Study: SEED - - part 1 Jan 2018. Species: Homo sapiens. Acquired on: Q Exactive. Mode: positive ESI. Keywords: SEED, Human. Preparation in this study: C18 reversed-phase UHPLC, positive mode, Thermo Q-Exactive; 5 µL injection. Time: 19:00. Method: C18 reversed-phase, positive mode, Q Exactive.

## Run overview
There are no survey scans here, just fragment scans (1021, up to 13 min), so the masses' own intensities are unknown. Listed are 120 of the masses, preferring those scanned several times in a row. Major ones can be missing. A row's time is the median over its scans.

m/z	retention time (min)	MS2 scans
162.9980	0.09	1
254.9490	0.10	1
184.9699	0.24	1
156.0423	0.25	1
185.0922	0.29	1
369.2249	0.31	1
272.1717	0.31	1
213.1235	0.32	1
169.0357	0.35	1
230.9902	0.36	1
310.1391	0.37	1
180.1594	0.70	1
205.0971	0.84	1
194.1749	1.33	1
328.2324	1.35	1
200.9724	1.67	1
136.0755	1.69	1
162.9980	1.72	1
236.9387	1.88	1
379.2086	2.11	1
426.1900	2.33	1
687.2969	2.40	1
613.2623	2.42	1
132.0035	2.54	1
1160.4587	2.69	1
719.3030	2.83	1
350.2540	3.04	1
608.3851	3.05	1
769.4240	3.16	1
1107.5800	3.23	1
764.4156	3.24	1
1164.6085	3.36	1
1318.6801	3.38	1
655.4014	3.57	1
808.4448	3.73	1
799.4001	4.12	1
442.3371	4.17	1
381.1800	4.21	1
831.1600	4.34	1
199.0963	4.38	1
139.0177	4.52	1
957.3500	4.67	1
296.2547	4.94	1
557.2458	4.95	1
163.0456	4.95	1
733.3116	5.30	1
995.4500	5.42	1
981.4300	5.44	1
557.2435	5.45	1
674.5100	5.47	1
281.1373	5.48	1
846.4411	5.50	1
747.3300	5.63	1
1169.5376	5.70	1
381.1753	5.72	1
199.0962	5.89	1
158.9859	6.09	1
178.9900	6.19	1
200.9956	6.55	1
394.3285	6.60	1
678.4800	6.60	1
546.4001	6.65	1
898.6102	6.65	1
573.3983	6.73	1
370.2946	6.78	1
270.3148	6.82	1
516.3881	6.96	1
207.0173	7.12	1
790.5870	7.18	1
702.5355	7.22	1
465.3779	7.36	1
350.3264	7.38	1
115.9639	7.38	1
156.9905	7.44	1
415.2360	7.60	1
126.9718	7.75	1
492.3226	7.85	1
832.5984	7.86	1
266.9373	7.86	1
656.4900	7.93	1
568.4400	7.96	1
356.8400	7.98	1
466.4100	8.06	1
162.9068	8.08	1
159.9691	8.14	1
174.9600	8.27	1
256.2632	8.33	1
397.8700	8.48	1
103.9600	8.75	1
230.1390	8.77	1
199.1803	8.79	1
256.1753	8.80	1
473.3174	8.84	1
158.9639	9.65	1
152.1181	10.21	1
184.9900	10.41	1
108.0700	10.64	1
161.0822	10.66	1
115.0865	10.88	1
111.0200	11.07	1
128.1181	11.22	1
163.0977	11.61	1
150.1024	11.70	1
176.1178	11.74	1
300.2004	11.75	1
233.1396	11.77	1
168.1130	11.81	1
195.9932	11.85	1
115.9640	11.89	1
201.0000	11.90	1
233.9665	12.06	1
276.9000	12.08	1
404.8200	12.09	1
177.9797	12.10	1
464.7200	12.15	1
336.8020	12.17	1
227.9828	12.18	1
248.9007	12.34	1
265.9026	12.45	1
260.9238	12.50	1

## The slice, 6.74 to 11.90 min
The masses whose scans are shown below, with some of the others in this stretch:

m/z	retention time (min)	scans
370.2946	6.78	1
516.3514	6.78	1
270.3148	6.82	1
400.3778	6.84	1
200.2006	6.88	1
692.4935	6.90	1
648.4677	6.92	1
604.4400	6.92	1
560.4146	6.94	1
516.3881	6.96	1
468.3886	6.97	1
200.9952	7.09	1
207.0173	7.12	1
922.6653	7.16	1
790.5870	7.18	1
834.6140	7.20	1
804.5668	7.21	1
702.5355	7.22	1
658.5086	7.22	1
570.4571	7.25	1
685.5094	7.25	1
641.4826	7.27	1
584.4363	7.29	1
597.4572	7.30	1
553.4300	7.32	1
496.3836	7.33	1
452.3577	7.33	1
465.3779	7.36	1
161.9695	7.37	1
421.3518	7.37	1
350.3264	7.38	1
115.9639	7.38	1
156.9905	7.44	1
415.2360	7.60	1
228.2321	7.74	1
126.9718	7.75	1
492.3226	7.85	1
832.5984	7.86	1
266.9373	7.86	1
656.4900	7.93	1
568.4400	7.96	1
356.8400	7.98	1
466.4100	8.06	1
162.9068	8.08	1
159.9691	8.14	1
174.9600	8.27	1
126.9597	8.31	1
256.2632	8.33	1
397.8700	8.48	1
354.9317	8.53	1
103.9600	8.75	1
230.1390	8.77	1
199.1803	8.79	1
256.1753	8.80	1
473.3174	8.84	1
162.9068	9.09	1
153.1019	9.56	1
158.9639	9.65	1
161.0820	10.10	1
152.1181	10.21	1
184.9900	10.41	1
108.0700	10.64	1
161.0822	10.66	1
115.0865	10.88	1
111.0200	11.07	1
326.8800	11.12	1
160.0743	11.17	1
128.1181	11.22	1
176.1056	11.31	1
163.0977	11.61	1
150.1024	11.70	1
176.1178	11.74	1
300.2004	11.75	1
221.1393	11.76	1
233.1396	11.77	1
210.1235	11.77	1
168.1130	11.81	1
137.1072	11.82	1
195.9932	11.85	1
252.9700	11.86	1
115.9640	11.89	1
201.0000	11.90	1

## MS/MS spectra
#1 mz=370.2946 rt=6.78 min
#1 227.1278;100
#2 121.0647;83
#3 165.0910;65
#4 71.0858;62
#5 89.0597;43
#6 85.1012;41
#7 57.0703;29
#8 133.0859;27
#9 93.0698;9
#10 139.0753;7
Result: Likely formula C21H36O4 ([M+NH4]+, ion C21H40NO4+). (p = 0.97). Class: Phenol ethers.
Peaks:
57.0703 C4H9+
71.0858 C5H11+
85.1012 C6H13+
93.0698 C7H9+
121.0647 C8H9O+
139.0753 C8H11O2+
165.0910 C10H13O2+
227.1278 C12H19O4+ loss of C9H21N
Chance of each structure for C21H36O4 [M+NH4]+:
29% CCCCCCC(C)(C)c1ccc(OCCOCCOCCO)cc1
71% not listed

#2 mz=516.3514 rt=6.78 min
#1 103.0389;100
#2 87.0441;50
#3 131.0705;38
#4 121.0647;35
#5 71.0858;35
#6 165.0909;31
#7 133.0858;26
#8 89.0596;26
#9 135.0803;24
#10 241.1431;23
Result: [M+NH4]+ of C27H46O8; a weak lead is CCCCCCCCCc1ccc(OCCOCCOCCOCCOCCOCC(=O)O)cc1 or something close to it. (p = 0.52).
Peaks:
71.0858 C5H11+
87.0441 C4H7O2+
103.0389 C4H7O3+
121.0647 C8H9O+
131.0705 C6H11O3+
135.0803 C9H11O+
165.0909 C10H13O2+
241.1431 C13H21O4+
Chance of each structure for C27H46O8 [M+NH4]+:
42% CCCCCCCCCc1ccc(OCCOCCOCCOCCOCCOCC(=O)O)cc1
8% CCC(C)CCC(CC)c1ccc(OCCOCCOCCOCCOCCOCC(=O)O)cc1
50% not listed

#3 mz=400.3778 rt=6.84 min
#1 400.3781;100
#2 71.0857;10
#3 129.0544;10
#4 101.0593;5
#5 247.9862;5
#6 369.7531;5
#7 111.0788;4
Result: The ion is C24H50NO3+. (p = 0.99).
Peaks:
71.0857 C5H11+
101.0593 C5H9O2+
129.0544 C6H9O3+
400.3781 C24H50NO3+ (precursor)

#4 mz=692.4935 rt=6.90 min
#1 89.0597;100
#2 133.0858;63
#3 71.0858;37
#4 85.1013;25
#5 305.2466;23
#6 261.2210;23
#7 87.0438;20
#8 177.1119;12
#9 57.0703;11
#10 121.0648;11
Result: Likely formula C36H66O11 ([M+NH4]+, ion C36H70NO11+). (p = 0.94). Class: Phenol ethers.
Peaks:
57.0703 C4H9+
71.0858 C5H11+
85.1013 C6H13+
87.0438 C4H7O2+
89.0597 C4H9O2+
121.0648 C8H9O+
133.0858 C6H13O3+
177.1119 C8H17O4+
261.2210 C18H29O+
305.2466 C20H33O2+
Chance of each structure for C36H66O11 [M+NH4]+:
11% CCCCCCCCCCc1ccc(OCCOCCOCCOCCOCCOCCOCCOCCOCCOCCO)cc1 (in silico)
7% CCCCCCCCCCc1ccccc1OCCOCCOCCOCCOCCOCCOCCOCCOCCOCCO
82% not listed

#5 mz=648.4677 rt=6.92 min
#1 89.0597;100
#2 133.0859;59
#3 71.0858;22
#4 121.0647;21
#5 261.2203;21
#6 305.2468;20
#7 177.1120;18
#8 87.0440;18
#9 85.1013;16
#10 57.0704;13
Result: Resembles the [M+NH4]+ spectrum of Nonoxynol-9 (CCCCCCCCCc1ccc(OCCOCCOCCOCCOCCOCCOCCOCCOCCO)cc1, m/z 634.4525); the precursor differs by +CH2. (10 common, 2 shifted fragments) So [M+NH4]+ of C34H62O10. Suggests one more CH2 (methylated form or homolog). The formula is firmer than the structure.
Peaks:
57.0704 C4H9+
71.0858 C5H11+
85.1013 C6H13+
87.0440 C4H7O2+
121.0647 C8H9O+
261.2203 C18H29O+
305.2468 C20H33O2+

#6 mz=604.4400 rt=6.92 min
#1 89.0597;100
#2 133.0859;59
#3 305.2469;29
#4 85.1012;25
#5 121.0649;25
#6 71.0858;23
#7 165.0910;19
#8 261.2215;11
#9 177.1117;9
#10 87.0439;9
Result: Level 3: related to the [M+NH4]+ ion of Nonoxynol-9, CCCCCCCCCc1ccc(OCCOCCOCCOCCOCCOCCOCCOCCOCCO)cc1, with -CH2O (-30.0106 Da). 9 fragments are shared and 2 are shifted. Likely C32H58O9, observed as [M+NH4]+. Treat the relationship as a lead only.
Peaks:
71.0858 C5H11+
85.1012 C6H13+
87.0439 C4H7O2+
121.0649 C8H9O+
165.0910 C10H13O2+
261.2215 C18H29O+
305.2469 C20H33O2+

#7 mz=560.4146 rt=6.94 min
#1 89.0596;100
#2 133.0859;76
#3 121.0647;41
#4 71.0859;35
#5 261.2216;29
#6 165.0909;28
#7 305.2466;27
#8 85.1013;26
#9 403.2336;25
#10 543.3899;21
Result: Likely formula C30H54O8 ([M+NH4]+, ion C30H58NO8+). (p = 0.97).
Peaks:
71.0859 C5H11+
85.1013 C6H13+
121.0647 C8H9O+
165.0909 C10H13O2+
261.2216 C18H29O+
305.2466 C20H33O2+
403.2336 C20H35O8+ loss of C10H23N
543.3899 C30H55O8+ loss of NH3

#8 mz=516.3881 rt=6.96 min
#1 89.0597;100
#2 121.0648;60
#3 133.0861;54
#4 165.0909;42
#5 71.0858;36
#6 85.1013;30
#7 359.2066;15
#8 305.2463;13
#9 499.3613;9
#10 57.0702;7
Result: Likely formula C28H50O7 ([M+NH4]+, ion C28H54NO7+). (p = 0.97).
Peaks:
57.0702 C4H9+
71.0858 C5H11+
85.1013 C6H13+
121.0648 C8H9O+
165.0909 C10H13O2+
359.2066 C18H31O7+ loss of C10H23N
499.3613 C28H51O7+ loss of NH3
Chance of each structure for C28H50O7 [M+NH4]+:
15% CCCCCCCCCCc1ccc(OCCOCCOCCOCCOCCOCCO)cc1
85% not listed

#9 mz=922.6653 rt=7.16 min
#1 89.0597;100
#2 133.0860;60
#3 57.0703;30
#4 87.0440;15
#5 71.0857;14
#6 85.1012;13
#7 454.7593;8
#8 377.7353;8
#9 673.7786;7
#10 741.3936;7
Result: [M+NH4]+ of C45H92O17; a weak lead is CCCCCCCCCCCCCOCCOCCOCCOCCOCCOCCOCCOCCOCCOCCOCCOCCOCCOCCOCCOCCO or something close to it. (p = 0.51).
Peaks:
57.0703 C4H9+
71.0857 C5H11+
85.1012 C6H13+
87.0440 C4H7O2+
89.0597 C4H9O2+
133.0860 C6H13O3+
Chance of each structure for C45H92O17 [M+NH4]+:
33% CCCCCCCCCCCCCOCCOCCOCCOCCOCCOCCOCCOCCOCCOCCOCCOCCOCCOCCOCCOCCO
9% CC(C)CCCCCCCCCCOCCOCCOCCOCCOCCOCCOCCOCCOCCOCCOCCOCCOCCOCCOCCOCCO
58% not listed

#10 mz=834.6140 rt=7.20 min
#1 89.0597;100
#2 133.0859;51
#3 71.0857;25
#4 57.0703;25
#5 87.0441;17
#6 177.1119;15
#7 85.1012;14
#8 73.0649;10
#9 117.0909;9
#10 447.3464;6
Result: Likely formula C41H84O15 ([M+NH4]+, ion C41H88NO15+). (p = 0.83). Class: Organooxygen compounds.
Peaks:
57.0703 C4H9+
71.0857 C5H11+
73.0649 C4H9O+
85.1012 C6H13+
87.0441 C4H7O2+
89.0597 C4H9O2+
117.0909 C6H13O2+
133.0859 C6H13O3+
177.1119 C8H17O4+
447.3464 C28H47O4+
Chance of each structure for C41H84O15 [M+NH4]+:
28% CCCCCCCCCCCCCOCCOCCOCCOCCOCCOCCOCCOCCOCCOCCOCCOCCOCCOCCO
6% CC(C)CCCCCCCCCCOCCOCCOCCOCCOCCOCCOCCOCCOCCOCCOCCOCCOCCOCCO
66% not listed

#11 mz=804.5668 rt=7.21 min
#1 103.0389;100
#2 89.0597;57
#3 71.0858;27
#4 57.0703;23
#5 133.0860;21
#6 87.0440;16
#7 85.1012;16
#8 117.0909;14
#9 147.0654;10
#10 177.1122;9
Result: Likely formula C39H78O15 ([M+NH4]+, ion C39H82NO15+). (p = 0.97). Class: Carboxylic acids and derivatives.
Peaks:
57.0703 C4H9+
71.0858 C5H11+
85.1012 C6H13+
87.0440 C4H7O2+
89.0597 C4H9O2+
103.0389 C4H7O3+
117.0909 C6H13O2+
133.0860 C6H13O3+
147.0654 C6H11O4+
177.1122 C8H17O4+
Chance of each structure for C39H78O15 [M+NH4]+:
44% CCCCCCCCCCCCCOCCOCCOCCOCCOCCOCCOCCOCCOCCOCCOCCOCCOCC(=O)O
3% CCCCCCCCCCCCCOC(=O)COCCOCCOCCOCCOCCOCCOCCOCCOCCOCCOCCOCCO (in silico)
3% CCCCCCCCCCCCOCCOCCOCCOCCOCCOCCOCCOCCOCCOCCOCCOCCOCC(=O)OC
50% not listed

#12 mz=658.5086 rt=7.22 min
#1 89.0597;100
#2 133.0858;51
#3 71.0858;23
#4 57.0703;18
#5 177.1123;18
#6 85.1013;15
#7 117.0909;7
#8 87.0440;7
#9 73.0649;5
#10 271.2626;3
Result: [M+NH4]+ of C33H68O11; a weak lead is C13-Alcohol-10-ethoxylate, CCCCCCCCCCCCCOCCOCCOCCOCCOCCOCCOCCOCCOCCOCCO or something close to it. (p = 0.53). Class: Organooxygen compounds.
Peaks:
57.0703 C4H9+
71.0858 C5H11+
73.0649 C4H9O+
85.1013 C6H13+
87.0440 C4H7O2+
89.0597 C4H9O2+
117.0909 C6H13O2+
133.0858 C6H13O3+
177.1123 C8H17O4+
Chance of each structure for C33H68O11 [M+NH4]+:
38% C13-Alcohol-10-ethoxylate, CCCCCCCCCCCCCOCCOCCOCCOCCOCCOCCOCCOCCOCCOCCO
4% CC(C)CCCCCCCCCCOCCOCCOCCOCCOCCOCCOCCOCCOCCOCCO
58% not listed

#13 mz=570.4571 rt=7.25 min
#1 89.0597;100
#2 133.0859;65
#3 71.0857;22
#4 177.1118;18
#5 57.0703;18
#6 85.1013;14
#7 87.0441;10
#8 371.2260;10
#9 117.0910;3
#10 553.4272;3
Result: Likely formula C29H60O9 ([M+NH4]+, ion C29H64NO9+). (p = 0.93). Class: Organooxygen compounds.
Peaks:
57.0703 C4H9+
71.0857 C5H11+
85.1013 C6H13+
87.0441 C4H7O2+
89.0597 C4H9O2+
133.0859 C6H13O3+
177.1118 C8H17O4+
371.2260 C16H35O9+ loss of C13H29N
Chance of each structure for C29H60O9 [M+NH4]+:
26% CCCCCCCCCCCC(C)OCCOCCOCCOCCOCCOCCOCCOCCO
14% CCCCCCCCCCCCCOCCOCCOCCOCCOCCOCCOCCOCCO
4% CCCCCCCCCCC(CC)OCCOCCOCCOCCOCCOCCOCCOCCO (in silico)
3% CCCCCCC(CCCCCC)OCCOCCOCCOCCOCCOCCOCCOCCO (in silico)
53% not listed

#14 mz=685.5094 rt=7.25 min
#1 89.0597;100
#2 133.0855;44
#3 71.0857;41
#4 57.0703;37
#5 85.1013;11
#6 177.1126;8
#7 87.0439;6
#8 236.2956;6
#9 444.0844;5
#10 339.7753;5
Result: Likely formula C35H72O12 ([M+H]+, ion C35H73O12+). (p = 0.96). Class: Organooxygen compounds.
Peaks:
57.0703 C4H9+
71.0857 C5H11+
85.1013 C6H13+
87.0439 C4H7O2+
89.0597 C4H9O2+
133.0855 C6H13O3+
177.1126 C8H17O4+

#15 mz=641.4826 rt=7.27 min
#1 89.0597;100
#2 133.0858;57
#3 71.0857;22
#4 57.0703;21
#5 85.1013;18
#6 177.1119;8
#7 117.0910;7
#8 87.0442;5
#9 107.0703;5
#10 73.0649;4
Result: Appears at about the same time as scan 12, and the two masses fit one molecule, C33H68O11, as [M+NH4]+ there and [M+H]+ here. That would make the ion C33H69O11+.
Peaks:
57.0703 C4H9+
71.0857 C5H11+
85.1013 C6H13+
87.0442 C4H7O2+
89.0597 C4H9O2+
107.0703 C4H11O3+
117.0910 C6H13O2+
133.0858 C6H13O3+
177.1119 C8H17O4+

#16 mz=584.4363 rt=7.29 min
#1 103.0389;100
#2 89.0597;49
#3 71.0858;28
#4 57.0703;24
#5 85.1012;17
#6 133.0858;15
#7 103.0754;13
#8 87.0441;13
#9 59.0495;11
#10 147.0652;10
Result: Likely formula C29H58O10 ([M+NH4]+, ion C29H62NO10+). (p = 1.00). Class: Carboxylic acids and derivatives.
Peaks:
57.0703 C4H9+
59.0495 C3H7O+
71.0858 C5H11+
85.1012 C6H13+
87.0441 C4H7O2+
89.0597 C4H9O2+
103.0389 C4H7O3+
103.0754 C5H11O2+
133.0858 C6H13O3+
147.0652 C6H11O4+
Chance of each structure for C29H58O10 [M+NH4]+:
50% CCCCCCCCCCCCCOCCOCCOCCOCCOCCOCCOCCOCC(=O)O
50% not listed

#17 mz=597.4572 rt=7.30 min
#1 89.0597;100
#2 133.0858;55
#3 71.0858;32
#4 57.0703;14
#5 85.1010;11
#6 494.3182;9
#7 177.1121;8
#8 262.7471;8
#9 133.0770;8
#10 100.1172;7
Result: Likely formula C31H64O10 ([M+H]+, ion C31H65O10+). (p = 0.95). Class: Organooxygen compounds.
Peaks:
57.0703 C4H9+
71.0858 C5H11+
85.1010 C6H13+
89.0597 C4H9O2+
133.0858 C6H13O3+
177.1121 C8H17O4+
Chance of each structure for C31H64O10 [M+H]+:
29% CCCCCCCCCCCCCOCCOCCOCCOCCOCCOCCOCCOCCOCCO
6% CC(C)CCCCCCCCCCOCCOCCOCCOCCOCCOCCOCCOCCOCCO
3% CCCCCCCCCCC(C)COCCOCCOCCOCCOCCOCCOCCOCCOCCO
62% not listed

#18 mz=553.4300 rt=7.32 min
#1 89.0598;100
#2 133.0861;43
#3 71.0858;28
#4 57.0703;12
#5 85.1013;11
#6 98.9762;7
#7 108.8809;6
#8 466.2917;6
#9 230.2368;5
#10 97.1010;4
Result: Comes out with scan 13, and the two masses fit one molecule, C29H60O9, as [M+NH4]+ there and [M+H]+ here. That would make the ion C29H61O9+.
Peaks:
57.0703 C4H9+
71.0858 C5H11+
85.1013 C6H13+
89.0598 C4H9O2+
97.1010 C7H13+
133.0861 C6H13O3+
Chance of each structure for C29H60O9 [M+H]+:
27% CCCCCCCCCCCCCOCCOCCOCCOCCOCCOCCOCCOCCO
3% CCCCCCC(C)CCCCCOCCOCCOCCOCCOCCOCCOCCOCCO (in silico)
70% not listed

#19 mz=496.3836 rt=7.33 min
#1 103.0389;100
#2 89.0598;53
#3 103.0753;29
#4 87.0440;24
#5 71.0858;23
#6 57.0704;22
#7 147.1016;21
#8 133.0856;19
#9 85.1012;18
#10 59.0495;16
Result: Likely formula C25H50O8 ([M+NH4]+, ion C25H54NO8+). (p = 0.96). Class: Carboxylic acids and derivatives.
Peaks:
57.0704 C4H9+
59.0495 C3H7O+
71.0858 C5H11+
85.1012 C6H13+
87.0440 C4H7O2+
89.0598 C4H9O2+
103.0389 C4H7O3+
103.0753 C5H11O2+
133.0856 C6H13O3+
147.1016 C7H15O3+
Chance of each structure for C25H50O8 [M+NH4]+:
9% CCCCCCCCCCCCCOCCOCCOCCOCCOCCOCC(=O)O
3% CCCCCCCCCCCCCOC(=O)COCCOCCOCCOCCOCCO (in silico)
88% not listed

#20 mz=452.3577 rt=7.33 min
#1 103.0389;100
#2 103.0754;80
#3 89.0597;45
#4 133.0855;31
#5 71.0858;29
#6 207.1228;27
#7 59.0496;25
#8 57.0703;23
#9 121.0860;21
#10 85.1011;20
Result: Likely formula C23H46O7 ([M+NH4]+, ion C23H50NO7+). (p = 0.99). Class: Carboxylic acids and derivatives.
Peaks:
57.0703 C4H9+
59.0496 C3H7O+
71.0858 C5H11+
85.1011 C6H13+
89.0597 C4H9O2+
103.0389 C4H7O3+
103.0754 C5H11O2+
121.0860 C5H13O3+
133.0855 C6H13O3+
207.1228 C9H19O5+

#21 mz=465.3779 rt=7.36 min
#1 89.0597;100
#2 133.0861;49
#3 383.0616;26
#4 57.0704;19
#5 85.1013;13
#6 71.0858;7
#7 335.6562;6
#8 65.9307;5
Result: Likely formula C25H52O7 ([M+H]+, ion C25H53O7+). (p = 0.93). Class: Organooxygen compounds.
Peaks:
57.0704 C4H9+
71.0858 C5H11+
85.1013 C6H13+

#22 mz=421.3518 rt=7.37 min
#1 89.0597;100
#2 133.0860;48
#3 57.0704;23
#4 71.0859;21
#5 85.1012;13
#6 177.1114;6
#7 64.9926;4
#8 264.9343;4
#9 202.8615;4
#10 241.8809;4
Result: Likely formula C23H48O6 ([M+H]+, ion C23H49O6+). (p = 0.96). Class: Organooxygen compounds.
Peaks:
57.0704 C4H9+
71.0859 C5H11+
85.1012 C6H13+
Chance of each structure for C23H48O6 [M+H]+:
48% 2-[2-[2-[2-(2-tridecoxyethoxy)ethoxy]ethoxy]ethoxy]ethanol, CCCCCCCCCCCCCOCCOCCOCCOCCOCCO
52% not listed

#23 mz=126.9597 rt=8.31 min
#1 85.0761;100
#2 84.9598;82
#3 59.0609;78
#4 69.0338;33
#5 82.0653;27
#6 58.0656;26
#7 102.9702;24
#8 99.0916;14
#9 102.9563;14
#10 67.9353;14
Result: Unknown.

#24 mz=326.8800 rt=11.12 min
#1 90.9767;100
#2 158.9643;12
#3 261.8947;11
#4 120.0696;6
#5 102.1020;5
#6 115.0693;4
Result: Likely inorganic or metal-containing ion. (p = 0.80)

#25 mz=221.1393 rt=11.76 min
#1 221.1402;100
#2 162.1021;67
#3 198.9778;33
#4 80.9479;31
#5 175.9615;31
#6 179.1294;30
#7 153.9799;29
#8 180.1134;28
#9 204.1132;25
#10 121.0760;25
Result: The ion is C11H17N4O+. This ion alone may not settle the call. (p = 0.95).
Peaks:
121.0760 C7H9N2+ loss of C4H8N2O
162.1021 C9H12N3+ loss of C2H5NO
179.1294 C9H15N4+ loss of C2H2O
180.1134 C9H14N3O+ loss of C2H3N
204.1132 C11H14N3O+ loss of NH3
221.1402 C11H17N4O+ (precursor)

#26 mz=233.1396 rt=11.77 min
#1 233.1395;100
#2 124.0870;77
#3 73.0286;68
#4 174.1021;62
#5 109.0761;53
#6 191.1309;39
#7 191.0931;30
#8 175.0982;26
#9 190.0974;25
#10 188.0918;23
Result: The ion is C12H17N4O+. This ion alone may not settle the call. (p = 0.94).
Peaks:
109.0761 C6H9N2+ loss of C6H8N2O
124.0870 C6H10N3+ loss of C6H7NO
174.1021 C10H12N3+ loss of C2H5NO
175.0982 C9H11N4+ loss of C3H6O
190.0974 C10H12N3O+ loss of C2H5N
191.0931 C9H11N4O+ loss of C3H6
233.1395 C12H17N4O+ (precursor)

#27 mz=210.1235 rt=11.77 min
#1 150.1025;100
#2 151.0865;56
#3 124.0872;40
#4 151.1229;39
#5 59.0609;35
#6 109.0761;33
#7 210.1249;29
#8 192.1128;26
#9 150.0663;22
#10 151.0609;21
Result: Ion formula probably C10H16N3O2+. (p = 0.81).
Peaks:
59.0609 C2H7N2+ loss of C8H9NO2
109.0761 C6H9N2+ loss of C4H7NO2
124.0872 C6H10N3+ loss of C4H6O2
150.0663 C7H8N3O+ loss of C3H8O
150.1025 C8H12N3+ loss of C2H4O2
151.0865 C8H11N2O+ loss of C2H5NO
151.1229 C9H15N2+ loss of CHNO2
192.1128 C10H14N3O+ loss of H2O
210.1249 C10H16N3O2+ (precursor)

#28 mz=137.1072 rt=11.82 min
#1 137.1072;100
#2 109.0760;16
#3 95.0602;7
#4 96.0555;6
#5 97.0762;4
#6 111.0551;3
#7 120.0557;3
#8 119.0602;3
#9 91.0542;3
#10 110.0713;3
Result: The ion is C8H13N2+. (p = 0.98).
Peaks:
91.0542 C7H7+ loss of CH6N2
95.0602 C5H7N2+ loss of C3H6
97.0762 C5H9N2+ loss of C3H4
109.0760 C6H9N2+ loss of C2H4
137.1072 C8H13N2+ (precursor)
Chance of each structure for C8H12N2 [M+H]+:
14% 2-ethyl-3,5-dimethylpyrazine, CCc1ncc(C)nc1C
6% 2,3,5,6-Tetramethylpyrazine, Cc1nc(C)c(C)nc1C
6% 3-Ethyl-2,5-dimethylpyrazine, CCc1nc(C)cnc1C
4% 2-Isopropyl-5-methylpyrazine, Cc1cnc(C(C)C)cn1
3% 5-Ethyl-2,3-dimethylpyrazine, CCc1cnc(C)c(C)n1
67% not listed

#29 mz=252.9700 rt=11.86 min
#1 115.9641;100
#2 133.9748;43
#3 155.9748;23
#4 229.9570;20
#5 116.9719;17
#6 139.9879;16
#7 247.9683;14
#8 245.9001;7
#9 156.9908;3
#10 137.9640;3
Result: Likely inorganic or metal-containing ion. (p = 0.80)

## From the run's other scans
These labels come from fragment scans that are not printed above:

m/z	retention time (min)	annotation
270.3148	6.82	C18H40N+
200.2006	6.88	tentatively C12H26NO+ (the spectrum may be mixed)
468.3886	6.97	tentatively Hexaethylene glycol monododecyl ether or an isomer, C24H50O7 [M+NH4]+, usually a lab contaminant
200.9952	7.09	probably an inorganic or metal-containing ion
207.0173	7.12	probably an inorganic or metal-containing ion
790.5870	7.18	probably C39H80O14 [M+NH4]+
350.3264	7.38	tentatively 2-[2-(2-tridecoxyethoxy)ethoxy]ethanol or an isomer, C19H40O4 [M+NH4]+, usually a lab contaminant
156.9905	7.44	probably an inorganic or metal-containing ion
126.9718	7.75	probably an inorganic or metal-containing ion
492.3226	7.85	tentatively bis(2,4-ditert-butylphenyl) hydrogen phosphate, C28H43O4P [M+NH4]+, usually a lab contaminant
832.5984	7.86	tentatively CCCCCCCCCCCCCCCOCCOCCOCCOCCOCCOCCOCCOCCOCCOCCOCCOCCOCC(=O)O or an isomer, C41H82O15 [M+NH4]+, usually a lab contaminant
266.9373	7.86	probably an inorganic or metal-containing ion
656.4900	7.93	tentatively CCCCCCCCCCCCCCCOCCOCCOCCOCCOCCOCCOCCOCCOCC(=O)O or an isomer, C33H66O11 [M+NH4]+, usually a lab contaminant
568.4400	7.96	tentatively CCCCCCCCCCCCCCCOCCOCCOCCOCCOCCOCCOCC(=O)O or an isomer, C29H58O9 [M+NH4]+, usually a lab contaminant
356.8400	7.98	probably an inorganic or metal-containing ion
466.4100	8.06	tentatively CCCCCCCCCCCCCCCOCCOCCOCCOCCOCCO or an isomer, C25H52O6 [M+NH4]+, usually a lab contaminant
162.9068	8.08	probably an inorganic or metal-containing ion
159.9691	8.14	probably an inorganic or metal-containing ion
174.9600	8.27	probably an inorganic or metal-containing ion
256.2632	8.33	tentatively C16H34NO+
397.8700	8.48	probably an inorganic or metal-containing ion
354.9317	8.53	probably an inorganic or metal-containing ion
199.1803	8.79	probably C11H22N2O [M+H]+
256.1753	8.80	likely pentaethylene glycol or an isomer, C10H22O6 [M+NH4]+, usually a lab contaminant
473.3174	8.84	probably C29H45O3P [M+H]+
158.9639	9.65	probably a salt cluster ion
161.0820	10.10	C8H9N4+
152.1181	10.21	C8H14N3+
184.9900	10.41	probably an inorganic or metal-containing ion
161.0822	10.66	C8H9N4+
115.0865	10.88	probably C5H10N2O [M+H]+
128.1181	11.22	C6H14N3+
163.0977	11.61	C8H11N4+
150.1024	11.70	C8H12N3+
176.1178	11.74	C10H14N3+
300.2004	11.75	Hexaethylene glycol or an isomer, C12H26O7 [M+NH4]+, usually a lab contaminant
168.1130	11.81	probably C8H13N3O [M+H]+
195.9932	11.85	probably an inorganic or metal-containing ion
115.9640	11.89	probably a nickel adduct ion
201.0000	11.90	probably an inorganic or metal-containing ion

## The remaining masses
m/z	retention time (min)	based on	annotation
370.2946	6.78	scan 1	probably C21H36O4 [M+NH4]+, in a PEG-type series, so probably a contaminant
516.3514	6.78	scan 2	tentatively CCCCCCCCCc1ccc(OCCOCCOCCOCCOCCOCC(=O)O)cc1 or an isomer, C27H46O8 [M+NH4]+, usually a lab contaminant
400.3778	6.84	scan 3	C24H50NO3+
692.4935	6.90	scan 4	probably C36H66O11 [M+NH4]+, in a PEG-type series, so probably a contaminant
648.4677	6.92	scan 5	probably C34H62O10 [M+NH4]+, in a PEG-type series, so probably a contaminant
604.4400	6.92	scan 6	probably C32H58O9 [M+NH4]+, in a PEG-type series, so probably a contaminant
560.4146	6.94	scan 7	probably C30H54O8 [M+NH4]+, in a PEG-type series, so probably a contaminant
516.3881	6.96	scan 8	probably C28H50O7 [M+NH4]+, in a PEG-type series, so probably a contaminant
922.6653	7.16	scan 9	tentatively CCCCCCCCCCCCCOCCOCCOCCOCCOCCOCCOCCOCCOCCOCCOCCOCCOCCOCCOCCOCCO or an isomer, C45H92O17 [M+NH4]+, usually a lab contaminant
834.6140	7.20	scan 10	probably C41H84O15 [M+NH4]+
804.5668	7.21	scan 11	probably C39H78O15 [M+NH4]+, in a PEG-type series, so probably a contaminant
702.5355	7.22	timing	probably [M+NH4]+ of the molecule that gives 685.5094 (C35H72O12)
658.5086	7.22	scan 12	tentatively C13-Alcohol-10-ethoxylate or an isomer, C33H68O11 [M+NH4]+, usually a lab contaminant
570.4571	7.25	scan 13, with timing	probably [M+NH4]+ of the molecule that gives 553.4300 (C29H60O9)
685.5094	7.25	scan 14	probably C35H72O12 [M+H]+
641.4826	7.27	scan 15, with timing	probably [M+H]+ of the molecule that gives 658.5086 (tentatively C13-Alcohol-10-ethoxylate or an isomer), usually a lab contaminant
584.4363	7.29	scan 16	probably C29H58O10 [M+NH4]+, in a PEG-type series, so probably a contaminant
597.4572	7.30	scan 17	probably C31H64O10 [M+H]+
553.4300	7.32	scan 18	probably C29H60O9 [M+H]+
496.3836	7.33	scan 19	probably C25H50O8 [M+NH4]+, in a PEG-type series, so probably a contaminant
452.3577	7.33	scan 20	probably C23H46O7 [M+NH4]+, in a PEG-type series, so probably a contaminant
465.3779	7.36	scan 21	probably C25H52O7 [M+H]+
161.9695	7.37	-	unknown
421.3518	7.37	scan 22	probably C23H48O6 [M+H]+
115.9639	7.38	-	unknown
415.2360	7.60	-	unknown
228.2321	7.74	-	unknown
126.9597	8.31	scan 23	unknown
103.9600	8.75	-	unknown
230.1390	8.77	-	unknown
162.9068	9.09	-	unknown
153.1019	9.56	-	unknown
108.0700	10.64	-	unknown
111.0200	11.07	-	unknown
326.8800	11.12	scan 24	probably an inorganic or metal-containing ion
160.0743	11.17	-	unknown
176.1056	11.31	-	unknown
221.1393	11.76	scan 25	probably C11H17N4O+
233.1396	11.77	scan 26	probably C12H17N4O+
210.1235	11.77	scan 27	tentatively C10H16N3O2+
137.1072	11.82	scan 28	C8H13N2+
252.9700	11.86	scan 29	probably an inorganic or metal-containing ion

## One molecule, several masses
- At 7.22 min, 2 masses probably come from one molecule, tentatively C13-Alcohol-10-ethoxylate or an isomer (C33H68O11), usually a lab contaminant: 658.5086 [M+NH4]+ and 641.4826 [M+H]+.
- At 7.25 min, 2 masses probably come from one molecule, C35H72O12: 685.5094 [M+H]+ and 702.5355 [M+NH4]+.
- At 7.32 min, 2 masses probably come from one molecule, C29H60O9: 553.4300 [M+H]+ and 570.4571 [M+NH4]+.